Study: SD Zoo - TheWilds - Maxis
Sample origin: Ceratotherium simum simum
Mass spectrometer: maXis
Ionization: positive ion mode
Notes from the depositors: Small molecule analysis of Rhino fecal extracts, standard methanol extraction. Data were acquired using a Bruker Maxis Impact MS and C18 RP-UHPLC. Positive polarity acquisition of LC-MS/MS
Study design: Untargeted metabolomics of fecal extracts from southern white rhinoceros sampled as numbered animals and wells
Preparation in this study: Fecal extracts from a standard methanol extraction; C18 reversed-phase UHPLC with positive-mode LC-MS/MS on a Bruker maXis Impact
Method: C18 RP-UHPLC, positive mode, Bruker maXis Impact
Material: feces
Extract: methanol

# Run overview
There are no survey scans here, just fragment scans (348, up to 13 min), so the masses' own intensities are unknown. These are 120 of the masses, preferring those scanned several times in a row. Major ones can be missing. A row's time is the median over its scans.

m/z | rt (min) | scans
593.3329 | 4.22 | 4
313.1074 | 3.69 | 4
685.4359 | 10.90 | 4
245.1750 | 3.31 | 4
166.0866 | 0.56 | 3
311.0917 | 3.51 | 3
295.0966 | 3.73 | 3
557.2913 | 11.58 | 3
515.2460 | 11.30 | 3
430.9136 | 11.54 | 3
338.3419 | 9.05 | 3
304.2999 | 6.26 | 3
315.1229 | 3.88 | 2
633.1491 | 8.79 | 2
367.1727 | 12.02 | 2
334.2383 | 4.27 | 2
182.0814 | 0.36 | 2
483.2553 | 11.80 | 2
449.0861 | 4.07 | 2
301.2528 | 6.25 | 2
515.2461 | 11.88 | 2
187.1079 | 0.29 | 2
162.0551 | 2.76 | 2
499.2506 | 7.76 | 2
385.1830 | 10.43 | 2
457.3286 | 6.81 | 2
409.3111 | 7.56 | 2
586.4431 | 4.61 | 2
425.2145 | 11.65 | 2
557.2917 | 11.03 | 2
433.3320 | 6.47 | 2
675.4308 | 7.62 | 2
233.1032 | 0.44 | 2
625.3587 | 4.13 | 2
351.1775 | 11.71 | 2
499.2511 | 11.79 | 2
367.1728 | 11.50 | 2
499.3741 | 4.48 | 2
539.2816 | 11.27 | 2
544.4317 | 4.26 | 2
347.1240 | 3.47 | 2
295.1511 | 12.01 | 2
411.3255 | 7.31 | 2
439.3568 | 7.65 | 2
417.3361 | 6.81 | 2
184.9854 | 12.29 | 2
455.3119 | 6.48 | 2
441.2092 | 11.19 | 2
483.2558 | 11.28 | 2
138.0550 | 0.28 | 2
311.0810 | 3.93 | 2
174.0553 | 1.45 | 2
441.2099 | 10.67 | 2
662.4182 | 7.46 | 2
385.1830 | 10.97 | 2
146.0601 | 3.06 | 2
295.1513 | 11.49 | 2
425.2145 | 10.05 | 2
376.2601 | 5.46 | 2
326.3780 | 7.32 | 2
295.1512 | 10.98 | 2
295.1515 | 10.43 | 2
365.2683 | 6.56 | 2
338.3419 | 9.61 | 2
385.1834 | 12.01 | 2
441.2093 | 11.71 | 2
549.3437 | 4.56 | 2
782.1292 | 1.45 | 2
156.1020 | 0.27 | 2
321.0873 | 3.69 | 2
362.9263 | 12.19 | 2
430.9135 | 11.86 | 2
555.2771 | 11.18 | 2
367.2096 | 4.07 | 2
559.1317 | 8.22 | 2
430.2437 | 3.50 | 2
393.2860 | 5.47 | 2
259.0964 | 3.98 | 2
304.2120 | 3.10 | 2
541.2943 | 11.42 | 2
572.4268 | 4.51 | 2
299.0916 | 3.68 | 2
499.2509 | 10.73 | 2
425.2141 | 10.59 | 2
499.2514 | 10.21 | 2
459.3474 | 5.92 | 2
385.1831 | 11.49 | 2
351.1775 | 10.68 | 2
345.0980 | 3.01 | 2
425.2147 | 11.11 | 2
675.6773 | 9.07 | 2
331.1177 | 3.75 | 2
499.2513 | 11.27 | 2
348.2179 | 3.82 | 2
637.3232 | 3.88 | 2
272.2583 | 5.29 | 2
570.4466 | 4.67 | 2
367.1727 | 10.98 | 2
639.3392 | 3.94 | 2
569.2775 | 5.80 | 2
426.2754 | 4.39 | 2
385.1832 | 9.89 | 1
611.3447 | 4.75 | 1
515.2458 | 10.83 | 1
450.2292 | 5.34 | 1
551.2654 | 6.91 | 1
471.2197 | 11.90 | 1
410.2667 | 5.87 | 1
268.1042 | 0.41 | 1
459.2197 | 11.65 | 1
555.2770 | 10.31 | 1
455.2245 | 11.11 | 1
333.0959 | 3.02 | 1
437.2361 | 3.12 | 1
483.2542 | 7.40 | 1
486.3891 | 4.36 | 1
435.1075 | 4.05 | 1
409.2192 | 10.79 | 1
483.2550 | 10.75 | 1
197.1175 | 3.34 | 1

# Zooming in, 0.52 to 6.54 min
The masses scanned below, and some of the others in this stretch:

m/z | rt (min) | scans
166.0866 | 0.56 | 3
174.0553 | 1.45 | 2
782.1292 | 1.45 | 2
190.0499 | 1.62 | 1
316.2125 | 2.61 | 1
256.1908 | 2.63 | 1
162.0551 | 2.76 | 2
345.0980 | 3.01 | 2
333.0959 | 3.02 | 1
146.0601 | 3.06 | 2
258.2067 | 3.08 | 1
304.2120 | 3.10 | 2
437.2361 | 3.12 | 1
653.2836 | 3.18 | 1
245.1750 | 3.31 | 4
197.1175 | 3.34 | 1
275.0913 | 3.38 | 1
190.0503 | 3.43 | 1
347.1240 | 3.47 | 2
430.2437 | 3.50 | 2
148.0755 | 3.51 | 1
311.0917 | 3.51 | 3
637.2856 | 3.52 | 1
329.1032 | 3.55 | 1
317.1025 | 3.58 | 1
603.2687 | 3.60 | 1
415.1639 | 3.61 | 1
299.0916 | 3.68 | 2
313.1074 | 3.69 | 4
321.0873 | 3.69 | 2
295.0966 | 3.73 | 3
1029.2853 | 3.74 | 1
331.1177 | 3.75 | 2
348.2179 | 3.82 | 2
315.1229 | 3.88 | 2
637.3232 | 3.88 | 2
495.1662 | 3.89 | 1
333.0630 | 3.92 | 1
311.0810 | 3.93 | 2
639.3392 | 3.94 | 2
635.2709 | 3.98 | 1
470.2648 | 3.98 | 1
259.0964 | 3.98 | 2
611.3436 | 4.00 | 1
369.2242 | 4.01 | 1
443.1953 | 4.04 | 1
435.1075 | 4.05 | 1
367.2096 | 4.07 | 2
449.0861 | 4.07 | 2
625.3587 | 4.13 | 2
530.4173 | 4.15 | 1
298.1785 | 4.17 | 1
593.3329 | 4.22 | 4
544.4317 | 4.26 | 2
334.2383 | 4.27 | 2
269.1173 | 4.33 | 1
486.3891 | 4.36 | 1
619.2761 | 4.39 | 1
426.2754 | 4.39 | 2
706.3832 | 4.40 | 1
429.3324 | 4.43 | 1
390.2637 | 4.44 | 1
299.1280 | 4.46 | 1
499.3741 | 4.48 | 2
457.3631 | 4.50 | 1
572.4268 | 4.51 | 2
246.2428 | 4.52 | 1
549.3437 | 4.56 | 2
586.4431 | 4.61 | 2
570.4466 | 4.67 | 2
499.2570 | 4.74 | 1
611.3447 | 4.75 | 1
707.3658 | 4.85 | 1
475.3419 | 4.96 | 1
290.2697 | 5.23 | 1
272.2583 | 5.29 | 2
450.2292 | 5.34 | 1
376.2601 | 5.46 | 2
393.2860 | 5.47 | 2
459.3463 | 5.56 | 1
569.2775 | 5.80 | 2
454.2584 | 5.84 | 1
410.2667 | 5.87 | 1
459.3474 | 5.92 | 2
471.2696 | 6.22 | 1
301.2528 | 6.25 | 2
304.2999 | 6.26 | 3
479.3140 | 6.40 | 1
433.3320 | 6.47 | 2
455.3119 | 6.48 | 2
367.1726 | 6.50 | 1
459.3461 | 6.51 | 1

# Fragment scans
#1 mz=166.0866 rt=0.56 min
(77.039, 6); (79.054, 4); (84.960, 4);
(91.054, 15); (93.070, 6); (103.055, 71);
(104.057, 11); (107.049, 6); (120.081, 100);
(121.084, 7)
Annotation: Phenylalanine, C9H11NO2, [M+H]+, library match (level 2). SMILES NC(Cc1ccccc1)C(=O)O.
Peak assignments: 79.054: C6H7+ (piece *c1ccccc1); 91.054: C7H7+ benzyl/tropylium; 93.070: C7H9+ (piece *Cc1ccccc1); 103.055: C8H7+ (CH5NO2 lost); 107.049: C7H7O+ (C2H5NO lost); 120.081: C8H10N+ phenylalanine immonium

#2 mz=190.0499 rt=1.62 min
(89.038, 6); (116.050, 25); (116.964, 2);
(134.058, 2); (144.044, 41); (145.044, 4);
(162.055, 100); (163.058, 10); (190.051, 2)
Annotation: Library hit: Kynurenic acid; C10H7NO3; [M+H]+; O=C(O)c1cc(=O)c2ccccc2[nH]1. Ambiguous: 1-oxo-1,2-dihydroisoquinoline-3-carboxylic acid (O=C(O)c1cc2ccccc2c(=O)[nH]1) fits too.
Peak assignments: 89.038: C7H5+ (C3H3NO3 lost); 116.050: C8H6N+ (C2H2O3 lost); 144.044: C9H6NO+ (CH2O2 lost); 162.055: C9H8NO2+ (CO lost); 190.051: C10H8NO3+ (precursor)

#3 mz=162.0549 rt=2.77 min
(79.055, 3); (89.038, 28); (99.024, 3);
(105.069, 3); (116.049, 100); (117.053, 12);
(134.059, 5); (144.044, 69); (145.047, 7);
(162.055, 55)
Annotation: C9H8NO2+; most likely C9H7NO2 as [M+H]+. No structure assigned. Likely class: Quinolines and derivatives.
Peak assignments: 89.038: C7H5+ (C2H3NO2 lost); 116.049: C8H6N+ (CH2O2 lost); 134.059: C8H8NO+ (CO lost); 144.044: C9H6NO+ (H2O lost); 162.055: C9H8NO2+ (precursor)

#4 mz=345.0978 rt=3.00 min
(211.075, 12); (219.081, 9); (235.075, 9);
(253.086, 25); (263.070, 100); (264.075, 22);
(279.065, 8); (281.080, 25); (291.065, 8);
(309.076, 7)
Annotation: C18H17O7+; most likely C18H16O7 as [M+H]+. No structure assigned.
Peak assignments: 211.075: C14H11O2+ (C4H6O5 lost); 219.081: C16H11O+ (C2H6O6 lost); 235.075: C16H11O2+ (C2H6O5 lost); 253.086: C16H13O3+ (C2H4O4 lost); 263.070: C17H11O3+; 279.065: C17H11O4+; 281.080: C17H13O4+ (CH2O2 + H2O lost); 291.065: C18H11O4+ (3 H2O lost); 309.076: C18H13O5+ (2 H2O lost)

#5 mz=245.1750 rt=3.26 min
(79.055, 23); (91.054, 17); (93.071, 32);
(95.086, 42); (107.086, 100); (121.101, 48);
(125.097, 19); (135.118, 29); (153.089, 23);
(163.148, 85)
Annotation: C13H25O4+; most likely C13H24O4 as [M+H]+. No structure assigned.
Peak assignments: 79.055: C6H7+; 91.054: C7H7+; 95.086: C7H11+ (C6H14O4 lost); 107.086: C8H11+; 121.101: C9H13+; 125.097: C8H13O+ (C5H12O3 lost); 135.118: C10H15+; 163.148: C12H19+

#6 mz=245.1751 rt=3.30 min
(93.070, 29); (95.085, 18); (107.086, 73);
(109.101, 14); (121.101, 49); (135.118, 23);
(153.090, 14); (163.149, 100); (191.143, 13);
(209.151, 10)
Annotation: C13H25O4+; most likely C13H24O4 as [M+H]+. No structure assigned.
Peak assignments: 93.070: C7H9+; 95.085: C7H11+ (C6H14O4 lost); 107.086: C8H11+; 109.101: C8H13+ (C5H12O4 lost); 121.101: C9H13+; 135.118: C10H15+; 163.149: C12H19+; 191.143: C13H19O+ (3 H2O lost)

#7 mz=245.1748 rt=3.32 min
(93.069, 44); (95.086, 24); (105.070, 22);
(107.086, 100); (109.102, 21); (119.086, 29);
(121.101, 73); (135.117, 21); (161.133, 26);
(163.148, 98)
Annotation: The ion is C13H25O4+. Likely class: Prenol lipids.
Peak assignments: 93.069: C7H9+; 95.086: C7H11+ (C6H14O4 lost); 105.070: C8H9+; 107.086: C8H11+; 109.102: C8H13+ (C5H12O4 lost); 119.086: C9H11+; 121.101: C9H13+; 135.117: C10H15+; 161.133: C12H17+; 163.148: C12H19+

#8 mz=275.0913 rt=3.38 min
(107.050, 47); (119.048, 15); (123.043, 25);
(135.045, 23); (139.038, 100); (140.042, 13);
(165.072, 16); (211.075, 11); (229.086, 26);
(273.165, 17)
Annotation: C15H15O5+; most likely C15H14O5 as [M+H]+. No structure assigned.
Chance of each structure for C15H14O5 [M+H]+: 14% Afzelechin, Oc1ccc(C2Oc3cc(O)cc(O)c3CC2O)cc1; 3% Oc1ccc(C2OC2Cc2cc(O)cc(O)c2O)cc1; 83% none of these
Peak assignments: 107.050: C7H7O+ (C8H8O4 lost); 135.045: C8H7O2+ (C7H8O3 lost); 139.038: C7H7O3+ (C8H8O2 lost); 211.075: C14H11O2+ (CH2O2 + H2O lost); 229.086: C14H13O3+ (CH2O2 lost)

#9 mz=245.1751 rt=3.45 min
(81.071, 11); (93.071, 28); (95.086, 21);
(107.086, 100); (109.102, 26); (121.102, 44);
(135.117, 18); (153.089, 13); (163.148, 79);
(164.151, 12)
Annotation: C13H25O4+; most likely C13H24O4 as [M+H]+. No structure assigned.
Peak assignments: 81.071: C6H9+ (C7H16O4 lost); 93.071: C7H9+; 95.086: C7H11+ (C6H14O4 lost); 107.086: C8H11+; 109.102: C8H13+ (C5H12O4 lost); 121.102: C9H13+; 135.117: C10H15+; 163.148: C12H19+

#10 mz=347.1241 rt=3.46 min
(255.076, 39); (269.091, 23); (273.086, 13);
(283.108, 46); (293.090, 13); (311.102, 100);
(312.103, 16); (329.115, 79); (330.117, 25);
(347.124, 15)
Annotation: C17H19N2O6+; most likely C17H18N2O6 as [M+H]+. No structure assigned.
Chance of each structure for C17H18N2O6 [M+H]+: 20% O=Cc1cc(CCC(=O)O)c(Cc2[nH]c(C=O)cc2CCC(=O)O)[nH]1; 80% none of these
Peak assignments: 255.076: C14H11N2O3+ (C3H8O3 lost); 269.091: C15H13N2O3+ (C2H6O3 lost); 283.108: C16H15N2O3+ (CH2O2 + H2O lost); 293.090: C14H15NO6+•; 311.102: C17H15N2O4+ (2 H2O lost); 329.115: C17H17N2O5+ (H2O lost); 347.124: C17H19N2O6+ (precursor)

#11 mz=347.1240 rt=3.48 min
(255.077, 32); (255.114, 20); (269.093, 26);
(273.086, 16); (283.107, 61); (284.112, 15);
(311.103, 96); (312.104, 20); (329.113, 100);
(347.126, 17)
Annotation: C17H19N2O6+; most likely C17H18N2O6 as [M+H]+. No structure assigned.
Chance of each structure for C17H18N2O6 [M+H]+: 20% O=Cc1cc(CCC(=O)O)c(Cc2[nH]c(C=O)cc2CCC(=O)O)[nH]1; 80% none of these
Peak assignments: 255.077: C14H11N2O3+ (C3H8O3 lost); 269.093: C15H13N2O3+ (C2H6O3 lost); 273.086: C14H13N2O4+ (C3H6O2 lost); 283.107: C16H15N2O3+ (CH2O2 + H2O lost); 311.103: C17H15N2O4+ (2 H2O lost); 329.113: C17H17N2O5+ (H2O lost); 347.126: C17H19N2O6+ (precursor)

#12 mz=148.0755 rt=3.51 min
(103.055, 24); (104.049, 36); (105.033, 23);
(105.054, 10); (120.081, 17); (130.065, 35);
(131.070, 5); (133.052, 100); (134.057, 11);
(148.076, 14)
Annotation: [M+H]+, C9H9NO, CC1C(=O)Nc2ccccc21, 3-methyl-2-oxindole [level 2] The isomer Cc1c(O)[nH]c2ccccc12 fits about as well.
Peak assignments: 103.055: C8H7+ (CH3NO lost); 104.049: C7H6N+ (C2H4O lost); 105.033: C7H5O+ (C2H5N lost); 120.081: C8H10N+ (CO lost); 130.065: C9H8N+ (H2O lost); 133.052: C8H7NO+•; 148.076: C9H10NO+ (precursor)

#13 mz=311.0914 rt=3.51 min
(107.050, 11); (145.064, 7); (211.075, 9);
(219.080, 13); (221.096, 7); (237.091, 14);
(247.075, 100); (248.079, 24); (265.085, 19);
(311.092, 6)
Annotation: C18H15O5+; most likely C18H14O5 as [M+H]+. No structure assigned.
Peak assignments: 107.050: C7H7O+; 211.075: C14H11O2+ (C4H4O3 lost); 219.080: C16H11O+ (C2H4O4 lost); 221.096: C16H13O+ (C2H2O4 lost); 237.091: C16H13O2+ (C2H2O3 lost); 247.075: C17H11O2+ (CH2O2 + H2O lost); 265.085: C17H13O3+ (CH2O2 lost); 311.092: C18H15O5+ (precursor)

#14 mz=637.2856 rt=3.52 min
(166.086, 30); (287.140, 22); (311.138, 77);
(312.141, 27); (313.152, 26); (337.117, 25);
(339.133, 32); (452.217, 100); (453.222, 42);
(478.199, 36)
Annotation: C33H41N4O9+; most likely C33H40N4O9 as [M+H]+. No structure assigned.
Chance of each structure for C33H40N4O9 [M+H]+: 6% CC1=C(CCC(=O)O)C(=Cc2[nH]c(CC3NC(=O)C(C(O)CO)=C3C)c(C)c2CCC(=O)O)N=C1C=C1NC(=O)C(C)=C1CCO (in silico); 4% Cc1c(C=O)[nH]c(Cc2[nH]c3c(c2C)C(=O)C(C(=O)O)C3c2[nH]c(CC3NC(=O)C(CO)C3C)c(C)c2CCC(=O)O)c1CCO (in silico); 90% none of these
Peak assignments: 166.086: C9H12NO2+; 287.140: C16H19N2O3+; 311.138: C18H19N2O3+; 337.117: C19H17N2O4+; 339.133: C19H19N2O4+; 452.217: C25H30N3O5+ (C8H11NO4 lost); 478.199: C26H28N3O6+ (C7H13NO3 lost)

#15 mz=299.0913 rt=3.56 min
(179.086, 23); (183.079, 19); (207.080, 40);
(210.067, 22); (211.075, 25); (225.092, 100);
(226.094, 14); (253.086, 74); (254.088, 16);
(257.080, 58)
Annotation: The ion is C17H15O5+.
Peak assignments: 179.086: C14H11+ (C3H4O5 lost); 207.080: C15H11O+ (C2H4O4 lost); 210.067: C14H10O2+•; 211.075: C14H11O2+ (C3H4O3 lost); 225.092: C15H13O2+ (C2H2O3 lost); 253.086: C16H13O3+ (CH2O2 lost); 257.080: C15H13O4+ (C2H2O lost)

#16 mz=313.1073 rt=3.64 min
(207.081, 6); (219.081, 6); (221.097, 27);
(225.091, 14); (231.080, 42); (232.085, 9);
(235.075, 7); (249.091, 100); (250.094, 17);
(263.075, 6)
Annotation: C18H17O5+; most likely C18H16O5 as [M+H]+. No structure assigned.
Peak assignments: 207.081: C15H11O+ (C3H6O4 lost); 219.081: C16H11O+ (C2H6O4 lost); 221.097: C16H13O+ (C2H4O4 lost); 225.091: C15H13O2+ (C3H4O3 lost); 231.080: C17H11O+; 235.075: C16H11O2+ (C2H6O3 lost); 249.091: C17H13O2+ (CH2O2 + H2O lost)

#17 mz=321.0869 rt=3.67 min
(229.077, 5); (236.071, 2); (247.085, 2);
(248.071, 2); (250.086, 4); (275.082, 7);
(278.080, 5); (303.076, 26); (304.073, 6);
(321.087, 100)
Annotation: C18H13N2O4+; most likely C18H12N2O4 as [M+H]+. No structure assigned.
Peak assignments: 229.077: C16H9N2+ (C2H4O4 lost); 236.071: C15H10NO2+ (C3H3NO2 lost); 248.071: C16H10NO2+ (C2H3NO2 lost); 250.086: C16H12NO2+ (C2HNO2 lost); 275.082: C17H11N2O2+ (CH2O2 lost); 278.080: C17H12NO3+ (HNCO lost); 303.076: C18H11N2O3+ (H2O lost); 321.087: C18H13N2O4+ (precursor)

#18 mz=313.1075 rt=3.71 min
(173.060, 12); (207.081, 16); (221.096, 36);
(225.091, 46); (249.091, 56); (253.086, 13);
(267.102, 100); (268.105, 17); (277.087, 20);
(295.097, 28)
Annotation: The ion is C18H17O5+.
Peak assignments: 173.060: C11H9O2+ (C7H8O3 lost); 207.081: C15H11O+ (C3H6O4 lost); 221.096: C16H13O+ (C2H4O4 lost); 225.091: C15H13O2+ (C3H4O3 lost); 249.091: C17H13O2+ (CH2O2 + H2O lost); 253.086: C16H13O3+ (C2H4O2 lost); 267.102: C17H15O3+ (CH2O2 lost); 277.087: C18H13O3+ (2 H2O lost); 295.097: C18H15O4+ (H2O lost)

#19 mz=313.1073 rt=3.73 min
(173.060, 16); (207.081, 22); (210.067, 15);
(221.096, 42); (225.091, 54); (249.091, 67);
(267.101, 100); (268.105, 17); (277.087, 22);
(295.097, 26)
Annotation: The ion is C18H17O5+.
Peak assignments: 173.060: C11H9O2+ (C7H8O3 lost); 207.081: C15H11O+ (C3H6O4 lost); 210.067: C14H10O2+•; 221.096: C16H13O+ (C2H4O4 lost); 225.091: C15H13O2+ (C3H4O3 lost); 249.091: C17H13O2+ (CH2O2 + H2O lost); 267.101: C17H15O3+ (CH2O2 lost); 277.087: C18H13O3+ (2 H2O lost); 295.097: C18H15O4+ (H2O lost)

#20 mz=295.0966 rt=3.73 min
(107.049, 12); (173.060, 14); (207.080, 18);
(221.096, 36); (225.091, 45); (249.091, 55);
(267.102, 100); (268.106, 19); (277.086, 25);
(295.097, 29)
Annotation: The ion is C18H15O4+.
Peak assignments: 107.049: C7H7O+ (C11H8O3 lost); 173.060: C11H9O2+ (C7H6O2 lost); 207.080: C15H11O+ (C3H4O3 lost); 221.096: C16H13O+ (C2H2O3 lost); 225.091: C15H13O2+ (C3H2O2 lost); 249.091: C17H13O2+ (CH2O2 lost); 267.102: C17H15O3+ (CO lost); 277.086: C18H13O3+ (H2O lost); 295.097: C18H15O4+ (precursor)

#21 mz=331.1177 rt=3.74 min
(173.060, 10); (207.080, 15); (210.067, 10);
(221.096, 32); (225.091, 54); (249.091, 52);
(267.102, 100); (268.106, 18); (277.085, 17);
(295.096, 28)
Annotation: C18H19O6+; most likely C18H18O6 as [M+H]+. No structure assigned.
Peak assignments: 173.060: C11H9O2+ (C7H10O4 lost); 207.080: C15H11O+ (C3H8O5 lost); 221.096: C16H13O+ (C2H6O5 lost); 225.091: C15H13O2+ (C3H6O4 lost); 249.091: C17H13O2+; 267.102: C17H15O3+ (CH2O2 + H2O lost); 277.085: C18H13O3+ (3 H2O lost); 295.096: C18H15O4+ (2 H2O lost)

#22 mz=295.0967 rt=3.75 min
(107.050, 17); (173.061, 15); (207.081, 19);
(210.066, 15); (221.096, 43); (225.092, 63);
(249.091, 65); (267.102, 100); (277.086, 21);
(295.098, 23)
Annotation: Appears at about the same time as scan 21, and together they fit one molecule, C18H18O6, as [M+H]+ there and [M+H-2H2O]+ here. So this ion is probably C18H15O4+.
Peak assignments: 107.050: C7H7O+ (C11H8O3 lost); 207.081: C15H11O+ (C3H4O3 lost); 221.096: C16H13O+ (C2H2O3 lost); 225.092: C15H13O2+ (C3H2O2 lost); 249.091: C17H13O2+ (CH2O2 lost); 267.102: C17H15O3+ (CO lost); 277.086: C18H13O3+ (H2O lost); 295.098: C18H15O4+ (precursor)

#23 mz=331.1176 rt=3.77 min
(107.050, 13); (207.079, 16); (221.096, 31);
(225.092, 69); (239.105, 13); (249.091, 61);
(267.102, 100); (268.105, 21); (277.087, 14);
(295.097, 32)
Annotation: C18H19O6+; most likely C18H18O6 as [M+H]+. No structure assigned.
Peak assignments: 107.050: C7H7O+; 221.096: C16H13O+ (C2H6O5 lost); 225.092: C15H13O2+ (C3H6O4 lost); 249.091: C17H13O2+; 267.102: C17H15O3+ (CH2O2 + H2O lost); 277.087: C18H13O3+ (3 H2O lost); 295.097: C18H15O4+ (2 H2O lost)

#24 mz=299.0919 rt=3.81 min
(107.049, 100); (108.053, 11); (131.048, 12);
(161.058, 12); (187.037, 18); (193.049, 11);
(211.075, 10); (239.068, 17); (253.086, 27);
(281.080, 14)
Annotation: The ion is C17H15O5+.
Chance of each structure for C17H14O5 [M+H]+: 39% O=C1C=C(c2ccc(O)cc2O)C(Cc2ccc(O)cc2)O1; 3% Eutypoid C, O=C1OCC(Cc2ccc(O)c(O)c2)=C1c1ccc(O)cc1; 58% none of these
Peak assignments: 107.049: C7H7O+ (C10H8O4 lost); 193.049: C10H9O4+ (C7H6O lost); 211.075: C14H11O2+ (C3H4O3 lost); 253.086: C16H13O3+ (CH2O2 lost); 281.080: C17H13O4+ (H2O lost)

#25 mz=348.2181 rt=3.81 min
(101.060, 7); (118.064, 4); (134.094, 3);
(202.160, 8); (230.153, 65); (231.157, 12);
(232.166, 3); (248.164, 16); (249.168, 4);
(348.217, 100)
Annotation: The ion is C20H30NO4+.
Peak assignments: 101.060: C5H9O2+; 118.064: C8H8N+; 202.160: C14H20N+ (C6H10O4 lost); 230.153: C15H20NO+ (C5H10O3 lost); 248.164: C15H22NO2+ (C5H8O2 lost); 348.217: C20H30NO4+ (precursor)

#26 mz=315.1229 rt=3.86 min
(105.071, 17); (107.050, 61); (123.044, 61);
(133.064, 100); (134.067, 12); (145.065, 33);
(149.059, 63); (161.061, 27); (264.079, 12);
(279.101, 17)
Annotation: C18H19O5+; most likely C18H18O5 as [M+H]+. No structure assigned. Likely class: Furanoid lignans.
Chance of each structure for C18H18O5 [M+H]+: 21% 5-Hydroxyenterolactone, O=C1OCC(Cc2cccc(O)c2)C1Cc1cc(O)cc(O)c1; 10% 4'-Hydroxyenterolactone, O=C1OCC(Cc2ccc(O)c(O)c2)C1Cc1cccc(O)c1; 8% 4-Hydroxyenterolactone, O=C1OCC(Cc2cccc(O)c2)C1Cc1ccc(O)c(O)c1; 4% 2-Hydroxyenterolactone, O=C1OCC(Cc2cccc(O)c2)C1Cc1cccc(O)c1O; 4% 6-Hydroxyenterolactone, O=C1OCC(Cc2cccc(O)c2)C1Cc1cc(O)ccc1O; 53% none of these
Peak assignments: 105.071: C8H9+; 107.050: C7H7O+; 133.064: C9H9O+ (C9H10O4 lost); 145.065: C10H9O+ (C8H10O4 lost); 149.059: C9H9O2+ (C9H10O3 lost); 161.061: C10H9O2+ (C8H10O3 lost); 264.079: C17H12O3+•; 279.101: C18H15O3+ (2 H2O lost)

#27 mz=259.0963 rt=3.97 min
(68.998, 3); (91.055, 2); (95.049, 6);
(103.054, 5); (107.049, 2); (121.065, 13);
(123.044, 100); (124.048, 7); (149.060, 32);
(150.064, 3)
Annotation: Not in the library, but it fragments like butein (O=C(C=Cc1ccc(O)c(O)c1)c1ccc(O)cc1O) offset by -13.9793 = +H2 -O. Likely C15H14O4, observed as [M+H]+. Suggests a carbonyl reduced to CH2. The link is tentative.
Peak assignments: 68.998: C3HO2+ (C12H14O2 lost); 95.049: C6H7O+ (C9H8O3 lost); 103.054: C8H7+ (C7H8O4 lost); 107.049: C7H7O+ (C8H8O3 lost); 121.065: C8H9O+ (C7H6O3 lost); 149.060: C9H9O2+ (C6H6O2 lost)

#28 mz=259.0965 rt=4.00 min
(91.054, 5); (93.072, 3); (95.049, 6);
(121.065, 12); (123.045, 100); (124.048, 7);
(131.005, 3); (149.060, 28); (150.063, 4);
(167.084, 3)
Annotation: C15H15O4+; most likely C15H14O4 as [M+H]+. No structure assigned.
Chance of each structure for C15H14O4 [M+H]+: 35% Demethylvestitol, Oc1ccc(C2COc3cc(O)ccc3C2)c(O)c1; 3% 3'-Hydroxyequol, Oc1ccc2c(c1)OCC(c1ccc(O)c(O)c1)C2; 62% none of these
Peak assignments: 91.054: C7H7+ (C8H8O4 lost); 95.049: C6H7O+ (C9H8O3 lost); 121.065: C8H9O+ (C7H6O3 lost); 149.060: C9H9O2+ (C6H6O2 lost)

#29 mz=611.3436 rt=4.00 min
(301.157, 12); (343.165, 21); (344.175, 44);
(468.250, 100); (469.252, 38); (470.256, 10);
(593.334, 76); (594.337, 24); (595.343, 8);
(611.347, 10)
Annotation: C33H47N4O7+; most likely C33H46N4O7 as [M+H]+. No structure assigned.
Chance of each structure for C33H46N4O7 [M+H]+: 6% CCC1C(C=C2NC(Cc3[nH]c(CC4NC(=O)C(C(C)O)=C4C)c(C)c3CCC(=O)O)=C(CCC(=O)O)C2C)NC(=O)C1C; 6% CC=C1C(O)NC(Cc2[nH]c(C=c3[nH]c(=C(O)C4NC(=O)C(C)C4CC)c(C)c3CCC(=O)O)c(CCC(=O)O)c2C)C1C; 88% none of these
Peak assignments: 301.157: C20H19N3+•; 343.165: C19H23N2O4+; 344.175: C22H22N3O+; 468.250: C26H34N3O5+ (C7H13NO2 lost); 593.334: C33H45N4O6+ (H2O lost); 611.347: C33H47N4O7+ (precursor)

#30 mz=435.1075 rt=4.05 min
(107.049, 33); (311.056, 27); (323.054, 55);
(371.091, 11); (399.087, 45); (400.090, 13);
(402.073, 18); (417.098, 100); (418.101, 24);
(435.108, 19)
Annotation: C24H19O8+; most likely C24H18O8 as [M+H]+. No structure assigned.
Peak assignments: 107.049: C7H7O+; 311.056: C17H11O6+ (C7H8O2 lost); 323.054: C18H11O6+ (C6H8O2 lost); 371.091: C23H15O5+ (CH2O2 + H2O lost); 399.087: C24H15O6+ (2 H2O lost); 402.073: C23H14O7+•; 417.098: C24H17O7+ (H2O lost); 435.108: C24H19O8+ (precursor)

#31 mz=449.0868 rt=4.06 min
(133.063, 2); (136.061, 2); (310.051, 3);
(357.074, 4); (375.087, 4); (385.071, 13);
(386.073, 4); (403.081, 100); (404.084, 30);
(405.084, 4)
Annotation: C24H17O9+; most likely C24H16O9 as [M+H]+. No structure assigned.
Chance of each structure for C24H16O9 [M+H]+: 4% CC(C(=O)O)c1c(O)cc2c(c1C(=O)O)C1(OC(=O)c3ccccc31)c1ccc(O)cc1O2; 4% 11-O-Demethyl-6-deoxypradinone I, Cc1cc2c(c(O)c1C(=O)O)-c1c(cc3c(c1O)C(=O)c1cc(O)cc(O)c1C3=O)CC2O; 4% CC(C(=O)O)c1ccc2c(c1C(=O)O)C(=O)OC21c2ccc(O)cc2Oc2cc(O)ccc21; 88% none of these
Peak assignments: 375.087: C22H15O6+ (C2H2O3 lost); 385.071: C23H13O6+ (CH2O2 + H2O lost); 403.081: C23H15O7+ (CH2O2 lost)

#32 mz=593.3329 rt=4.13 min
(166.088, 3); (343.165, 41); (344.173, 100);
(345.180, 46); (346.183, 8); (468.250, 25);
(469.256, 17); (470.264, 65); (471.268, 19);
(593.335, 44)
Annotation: C33H45N4O6+; most likely C33H44N4O6 as [M+H]+. No structure assigned. Likely class: Tetrapyrroles and derivatives.
Chance of each structure for C33H44N4O6 [M+H]+: 49% Urobilinogen, CCC1=C(C)C(Cc2[nH]c(Cc3[nH]c(CC4NC(=O)C(C)=C4CC)c(C)c3CCC(=O)O)c(CCC(=O)O)c2C)NC1=O; 3% CCC1=C(C)C(Cc2[nH]c(Cc3[nH]c(CC4NC(=O)C(CC)=C4C)c(C)c3CCC(=O)O)c(CCC(=O)O)c2C)NC1=O; 3% CCC=C(C)C(Cc1[nH]c(C=C2N=C(CC3NC(=O)C(C)=C3CC)C(C)=C2CCC(=O)O)c(CCC(=O)O)c1C)NC=O; 45% none of these
Peak assignments: 343.165: C19H23N2O4+; 344.173: C19H24N2O4+•; 345.180: C19H25N2O4+; 468.250: C26H34N3O5+ (C7H11NO lost); 469.256: C26H35N3O5+•; 470.264: C26H36N3O5+ (C7H9NO lost); 593.335: C33H45N4O6+ (precursor)

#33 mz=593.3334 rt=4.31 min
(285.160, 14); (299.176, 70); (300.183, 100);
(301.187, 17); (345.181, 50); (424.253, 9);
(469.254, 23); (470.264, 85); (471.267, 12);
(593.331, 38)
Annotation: C33H45N4O6+; most likely C33H44N4O6 as [M+H]+. No structure assigned.
Chance of each structure for C33H44N4O6 [M+H]+: 49% Urobilinogen, CCC1=C(C)C(Cc2[nH]c(Cc3[nH]c(CC4NC(=O)C(C)=C4CC)c(C)c3CCC(=O)O)c(CCC(=O)O)c2C)NC1=O; 4% CCC=C(C)C(Cc1[nH]c(C=C2N=C(CC3NC(=O)C(C)=C3CC)C(C)=C2CCC(=O)O)c(CCC(=O)O)c1C)NC=O; 47% none of these
Peak assignments: 285.160: C17H21N2O2+; 299.176: C18H23N2O2+; 300.183: C18H24N2O2+•; 345.181: C19H25N2O4+; 470.264: C26H36N3O5+ (C7H9NO lost); 593.331: C33H45N4O6+ (precursor)

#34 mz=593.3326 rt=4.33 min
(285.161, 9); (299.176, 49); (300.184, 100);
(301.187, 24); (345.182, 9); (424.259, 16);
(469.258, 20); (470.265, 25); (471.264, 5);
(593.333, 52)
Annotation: C33H45N4O6+; most likely C33H44N4O6 as [M+H]+. No structure assigned.
Chance of each structure for C33H44N4O6 [M+H]+: 49% Urobilinogen, CCC1=C(C)C(Cc2[nH]c(Cc3[nH]c(CC4NC(=O)C(C)=C4CC)c(C)c3CCC(=O)O)c(CCC(=O)O)c2C)NC1=O; 4% CCC=C(C)C(Cc1[nH]c(C=C2N=C(CC3NC(=O)C(C)=C3CC)C(C)=C2CCC(=O)O)c(CCC(=O)O)c1C)NC=O; 47% none of these
Peak assignments: 285.161: C17H21N2O2+; 299.176: C18H23N2O2+; 300.184: C18H24N2O2+•; 345.182: C19H25N2O4+; 424.259: C25H34N3O3+ (C8H11NO3 lost); 469.258: C28H37O6+ (C5H8N4 lost); 470.265: C26H36N3O5+ (C7H9NO lost); 593.333: C33H45N4O6+ (precursor)

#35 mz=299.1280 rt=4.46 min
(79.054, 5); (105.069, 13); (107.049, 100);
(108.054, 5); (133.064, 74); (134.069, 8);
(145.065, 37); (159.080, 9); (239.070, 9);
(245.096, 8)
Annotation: Tentative: Enterolactone (C18H18O4, [M+H]+), O=C1OCC(Cc2cccc(O)c2)C1Cc1cccc(O)c1, or a close isomer.
Peak assignments: 105.069: C8H9+ (C10H10O4 lost); 107.049: C7H7O+ (C11H12O3 lost); 133.064: C9H9O+ (C9H10O3 lost); 145.065: C10H9O+ (C8H10O3 lost); 159.080: C11H11O+ (C7H8O3 lost); 245.096: C18H13O+ (3 H2O lost)

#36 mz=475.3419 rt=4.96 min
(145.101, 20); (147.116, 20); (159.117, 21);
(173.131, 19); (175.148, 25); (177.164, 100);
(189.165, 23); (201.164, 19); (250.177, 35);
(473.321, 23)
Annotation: C29H47O5+; most likely C29H46O5 as [M+H]+. No structure assigned.
Peak assignments: 145.101: C11H13+; 147.116: C11H15+; 159.117: C12H15+; 175.148: C13H19+; 177.164: C13H21+; 201.164: C15H21+

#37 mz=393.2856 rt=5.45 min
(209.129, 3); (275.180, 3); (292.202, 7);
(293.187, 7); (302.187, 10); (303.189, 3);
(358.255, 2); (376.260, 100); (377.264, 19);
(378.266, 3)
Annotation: [M+NH4]+ of C21H33N3O3; best candidate, uncertain: CC(C)(C)C(=O)Nc1cc(NC(=O)C(C)(C)C)cc(NC(=O)C(C)(C)C)c1.
Chance of each structure for C21H33N3O3 [M+NH4]+: 67% CC(C)(C)C(=O)Nc1cc(NC(=O)C(C)(C)C)cc(NC(=O)C(C)(C)C)c1; 5% N-[3,5-bis(2-methylbutanoylamino)phenyl]-2-methylbutanamide, CCC(C)C(=O)Nc1cc(NC(=O)C(C)CC)cc(NC(=O)C(C)CC)c1; 28% none of these
Peak assignments: 292.202: C16H26N3O2+ (C5H11NO lost); 293.187: C16H25N2O3+ (C5H12N2 lost); 302.187: C19H26O3+•; 376.260: C21H34N3O3+ (NH3 lost)

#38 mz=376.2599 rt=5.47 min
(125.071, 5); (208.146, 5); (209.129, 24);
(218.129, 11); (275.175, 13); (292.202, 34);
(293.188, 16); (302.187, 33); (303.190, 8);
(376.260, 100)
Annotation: Comes out with scan 37, and the two masses fit one molecule, C21H33N3O3, as [M+NH4]+ there and [M+H]+ here. So this ion is probably C21H34N3O3+.
Peak assignments: 125.071: C6H9N2O+; 208.146: C11H18N3O+ (C10H16O2 lost); 209.129: C11H17N2O2+ (C10H17NO lost); 218.129: C12H16N3O+ (C9H18O2 lost); 275.175: C16H23N2O2+ (C5H11NO lost); 292.202: C16H26N3O2+ (C5H8O lost); 293.188: C19H23N3+•; 302.187: C17H24N3O2+ (C4H10O lost); 376.260: C21H34N3O3+ (precursor)

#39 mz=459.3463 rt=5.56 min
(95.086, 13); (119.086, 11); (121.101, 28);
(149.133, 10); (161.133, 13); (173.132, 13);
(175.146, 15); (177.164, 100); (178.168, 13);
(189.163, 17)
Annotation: C29H47O4+; most likely C29H46O4 as [M+H]+. No structure assigned.
Peak assignments: 95.086: C7H11+; 119.086: C9H11+; 121.101: C9H13+; 149.133: C11H17+; 161.133: C12H17+; 173.132: C13H17+; 177.164: C13H21+; 189.163: C14H21+

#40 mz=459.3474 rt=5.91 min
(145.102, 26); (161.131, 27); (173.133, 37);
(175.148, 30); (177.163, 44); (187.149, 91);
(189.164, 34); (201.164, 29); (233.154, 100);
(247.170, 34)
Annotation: C29H47O4+; most likely C29H46O4 as [M+H]+. No structure assigned. Likely class: Prenol lipids.
Peak assignments: 145.102: C11H13+; 173.133: C13H17+; 175.148: C13H19+; 177.163: C13H21+; 187.149: C14H19+; 189.164: C14H21+; 201.164: C15H21+; 233.154: C15H21O2+; 247.170: C16H23O2+

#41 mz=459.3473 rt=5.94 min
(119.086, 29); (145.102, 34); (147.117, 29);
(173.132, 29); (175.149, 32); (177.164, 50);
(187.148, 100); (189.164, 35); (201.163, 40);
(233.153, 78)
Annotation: C29H47O4+; most likely C29H46O4 as [M+H]+. No structure assigned.
Peak assignments: 119.086: C9H11+; 145.102: C11H13+; 147.117: C11H15+; 173.132: C13H17+; 175.149: C13H19+; 177.164: C13H21+; 187.148: C14H19+; 189.164: C14H21+; 233.153: C15H21O2+

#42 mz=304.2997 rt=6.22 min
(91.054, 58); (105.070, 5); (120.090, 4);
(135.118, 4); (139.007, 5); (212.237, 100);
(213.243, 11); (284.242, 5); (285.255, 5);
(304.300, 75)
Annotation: Benzododecinium, CCCCCCCCCCCC[N+](C)(C)Cc1ccccc1 or a close isomer (C21H38N, [M]+).
Peak assignments: 91.054: C7H7+; 105.070: C8H9+ (C13H29N lost); 212.237: C14H30N+ (C7H8 lost); 304.300: C21H38N+ (precursor)

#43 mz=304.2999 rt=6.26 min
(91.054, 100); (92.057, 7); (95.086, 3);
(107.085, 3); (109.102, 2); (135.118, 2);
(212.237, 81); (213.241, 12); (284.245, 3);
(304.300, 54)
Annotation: Benzododecinium, CCCCCCCCCCCC[N+](C)(C)Cc1ccccc1 or a close isomer (C21H38N, [M]+). Likely class: Benzene and substituted derivatives.
Peak assignments: 91.054: C7H7+; 212.237: C14H30N+ (C7H8 lost); 304.300: C21H38N+ (precursor)

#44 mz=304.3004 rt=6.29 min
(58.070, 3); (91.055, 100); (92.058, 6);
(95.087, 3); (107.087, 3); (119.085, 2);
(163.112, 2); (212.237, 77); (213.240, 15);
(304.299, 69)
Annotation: Benzododecinium, CCCCCCCCCCCC[N+](C)(C)Cc1ccccc1 or a close isomer (C21H38N, [M]+).
Peak assignments: 91.055: C7H7+; 212.237: C14H30N+ (C7H8 lost); 304.299: C21H38N+ (precursor)

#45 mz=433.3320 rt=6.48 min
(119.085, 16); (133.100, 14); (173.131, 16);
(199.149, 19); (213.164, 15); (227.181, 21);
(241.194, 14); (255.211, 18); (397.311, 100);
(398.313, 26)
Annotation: The ion is C27H45O4+.
Peak assignments: 119.085: C9H11+; 199.149: C15H19+; 213.164: C16H21+; 241.194: C18H25+ (C9H20O4 lost); 255.211: C19H27+ (C8H18O4 lost); 397.311: C27H41O2+ (2 H2O lost)

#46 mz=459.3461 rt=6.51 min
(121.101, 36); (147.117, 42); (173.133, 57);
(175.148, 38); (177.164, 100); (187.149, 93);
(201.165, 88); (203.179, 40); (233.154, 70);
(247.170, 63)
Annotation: C29H47O4+; most likely C29H46O4 as [M+H]+. No structure assigned. Likely class: Prenol lipids.
Peak assignments: 121.101: C9H13+; 147.117: C11H15+; 173.133: C13H17+; 175.148: C13H19+; 177.164: C13H21+; 187.149: C14H19+; 201.165: C15H21+; 203.179: C15H23+; 233.154: C15H21O2+; 247.170: C16H23O2+

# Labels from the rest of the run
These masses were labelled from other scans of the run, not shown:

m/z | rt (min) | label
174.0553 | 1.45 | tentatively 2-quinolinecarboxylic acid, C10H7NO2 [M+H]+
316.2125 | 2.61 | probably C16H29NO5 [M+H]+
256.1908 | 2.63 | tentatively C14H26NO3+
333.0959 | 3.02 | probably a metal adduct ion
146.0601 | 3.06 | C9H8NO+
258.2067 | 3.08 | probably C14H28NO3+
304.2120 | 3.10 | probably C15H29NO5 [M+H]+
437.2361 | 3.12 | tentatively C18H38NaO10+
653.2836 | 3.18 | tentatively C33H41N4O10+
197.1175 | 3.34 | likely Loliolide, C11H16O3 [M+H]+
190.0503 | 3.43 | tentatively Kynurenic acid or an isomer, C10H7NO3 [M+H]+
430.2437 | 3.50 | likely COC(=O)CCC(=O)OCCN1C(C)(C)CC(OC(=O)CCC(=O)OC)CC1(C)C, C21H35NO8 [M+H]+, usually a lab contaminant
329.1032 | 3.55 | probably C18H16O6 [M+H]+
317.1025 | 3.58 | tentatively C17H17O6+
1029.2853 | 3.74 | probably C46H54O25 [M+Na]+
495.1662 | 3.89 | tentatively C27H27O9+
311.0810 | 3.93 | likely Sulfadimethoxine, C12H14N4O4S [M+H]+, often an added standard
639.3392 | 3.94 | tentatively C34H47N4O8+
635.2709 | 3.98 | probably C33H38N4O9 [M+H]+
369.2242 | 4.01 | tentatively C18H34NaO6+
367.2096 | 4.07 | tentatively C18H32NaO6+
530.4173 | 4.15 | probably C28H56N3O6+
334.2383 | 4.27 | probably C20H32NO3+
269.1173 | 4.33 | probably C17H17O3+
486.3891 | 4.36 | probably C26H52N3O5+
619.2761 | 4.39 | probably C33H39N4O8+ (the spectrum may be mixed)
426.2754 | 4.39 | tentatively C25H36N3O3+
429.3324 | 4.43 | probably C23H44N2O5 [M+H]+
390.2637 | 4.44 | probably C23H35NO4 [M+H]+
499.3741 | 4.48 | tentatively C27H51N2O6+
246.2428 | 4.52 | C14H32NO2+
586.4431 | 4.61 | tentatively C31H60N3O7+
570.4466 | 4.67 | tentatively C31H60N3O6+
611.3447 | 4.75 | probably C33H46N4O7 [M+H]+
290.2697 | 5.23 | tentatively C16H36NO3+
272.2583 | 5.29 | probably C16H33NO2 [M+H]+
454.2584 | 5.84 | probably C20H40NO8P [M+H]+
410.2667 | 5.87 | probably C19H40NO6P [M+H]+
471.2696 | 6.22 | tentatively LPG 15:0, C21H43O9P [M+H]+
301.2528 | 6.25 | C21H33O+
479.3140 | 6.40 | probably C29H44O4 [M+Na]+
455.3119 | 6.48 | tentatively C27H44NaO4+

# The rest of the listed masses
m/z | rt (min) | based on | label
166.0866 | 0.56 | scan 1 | putatively Phenylalanine, C9H11NO2 [M+H]+
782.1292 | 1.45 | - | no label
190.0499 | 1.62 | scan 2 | putatively Kynurenic acid or an isomer, C10H7NO3 [M+H]+
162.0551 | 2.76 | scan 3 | probably C9H7NO2 [M+H]+
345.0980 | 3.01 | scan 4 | probably C18H16O7 [M+H]+
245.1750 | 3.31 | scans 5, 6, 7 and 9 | probably C13H24O4 [M+H]+
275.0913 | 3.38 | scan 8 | probably C15H14O5 [M+H]+
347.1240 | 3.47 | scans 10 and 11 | probably C17H18N2O6 [M+H]+
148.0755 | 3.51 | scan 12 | putatively 3-methyl-2-oxindole or an isomer, C9H9NO [M+H]+
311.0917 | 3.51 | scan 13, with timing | probably [M+H-H2O]+ of the molecule that gives 329.1032 (C18H16O6)
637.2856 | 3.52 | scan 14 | probably C33H40N4O9 [M+H]+
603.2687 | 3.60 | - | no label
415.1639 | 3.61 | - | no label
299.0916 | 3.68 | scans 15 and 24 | C17H15O5+
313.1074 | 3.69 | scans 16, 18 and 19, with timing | probably [M+H-H2O]+ of the molecule that gives 331.1177 (C18H18O6)
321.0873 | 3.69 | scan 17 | probably C18H12N2O4 [M+H]+
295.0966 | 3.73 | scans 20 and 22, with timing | probably [M+H-2H2O]+ of the molecule that gives 331.1177 (C18H18O6)
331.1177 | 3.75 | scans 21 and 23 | probably C18H18O6 [M+H]+
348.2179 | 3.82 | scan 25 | C20H30NO4+
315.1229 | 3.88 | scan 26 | probably C18H18O5 [M+H]+
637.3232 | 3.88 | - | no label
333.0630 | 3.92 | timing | probably [M+Na]+ of the molecule that gives 311.0810 (likely Sulfadimethoxine), often an added standard
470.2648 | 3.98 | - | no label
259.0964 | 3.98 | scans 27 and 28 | probably C15H14O4 [M+H]+
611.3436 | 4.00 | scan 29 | probably C33H46N4O7 [M+H]+
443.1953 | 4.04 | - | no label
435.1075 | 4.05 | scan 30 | probably C24H18O8 [M+H]+
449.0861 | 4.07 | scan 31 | probably C24H16O9 [M+H]+
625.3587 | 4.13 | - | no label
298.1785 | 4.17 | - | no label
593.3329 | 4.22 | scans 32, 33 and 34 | probably C33H44N4O6 [M+H]+
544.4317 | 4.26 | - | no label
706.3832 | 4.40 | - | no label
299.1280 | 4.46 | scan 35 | tentatively Enterolactone or an isomer, C18H18O4 [M+H]+
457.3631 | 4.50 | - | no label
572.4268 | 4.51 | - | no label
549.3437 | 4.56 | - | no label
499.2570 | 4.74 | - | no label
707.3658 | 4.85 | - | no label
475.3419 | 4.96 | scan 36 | probably C29H46O5 [M+H]+
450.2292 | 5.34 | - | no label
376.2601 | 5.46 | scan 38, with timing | probably [M+H]+ of the molecule that gives 393.2860 (C21H33N3O3), usually a lab contaminant
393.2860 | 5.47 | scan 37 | tentatively CC(C)(C)C(=O)Nc1cc(NC(=O)C(C)(C)C)cc(NC(=O)C(C)(C)C)c1, C21H33N3O3 [M+NH4]+, usually a lab contaminant
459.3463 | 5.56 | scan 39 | probably C29H46O4 [M+H]+
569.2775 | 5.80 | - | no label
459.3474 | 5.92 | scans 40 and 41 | probably C29H46O4 [M+H]+
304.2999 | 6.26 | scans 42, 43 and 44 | Benzododecinium or an isomer, C21H38N [M]+, usually a lab contaminant
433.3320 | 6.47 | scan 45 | C27H45O4+
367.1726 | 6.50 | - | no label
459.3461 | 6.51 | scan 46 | probably C29H46O4 [M+H]+

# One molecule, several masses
- At 3.55 min, 2 masses probably come from one molecule, C18H16O6: 329.1032 [M+H]+ and 311.0917 [M+H-H2O]+.
- At 3.75 min, 3 masses probably come from one molecule, C18H18O6: 331.1177 [M+H]+, 313.1074 [M+H-H2O]+ and 295.0966 [M+H-2H2O]+.
- At 3.93 min, 2 masses probably come from one molecule, likely Sulfadimethoxine (C12H14N4O4S), often an added standard: 311.0810 [M+H]+ and 333.0630 [M+Na]+.
- At 5.47 min, 2 masses probably come from one molecule, tentatively CC(C)(C)C(=O)Nc1cc(NC(=O)C(C)(C)C)cc(NC(=O)C(C)(C)C)c1 (C21H33N3O3), usually a lab contaminant: 393.2860 [M+NH4]+ and 376.2601 [M+H]+.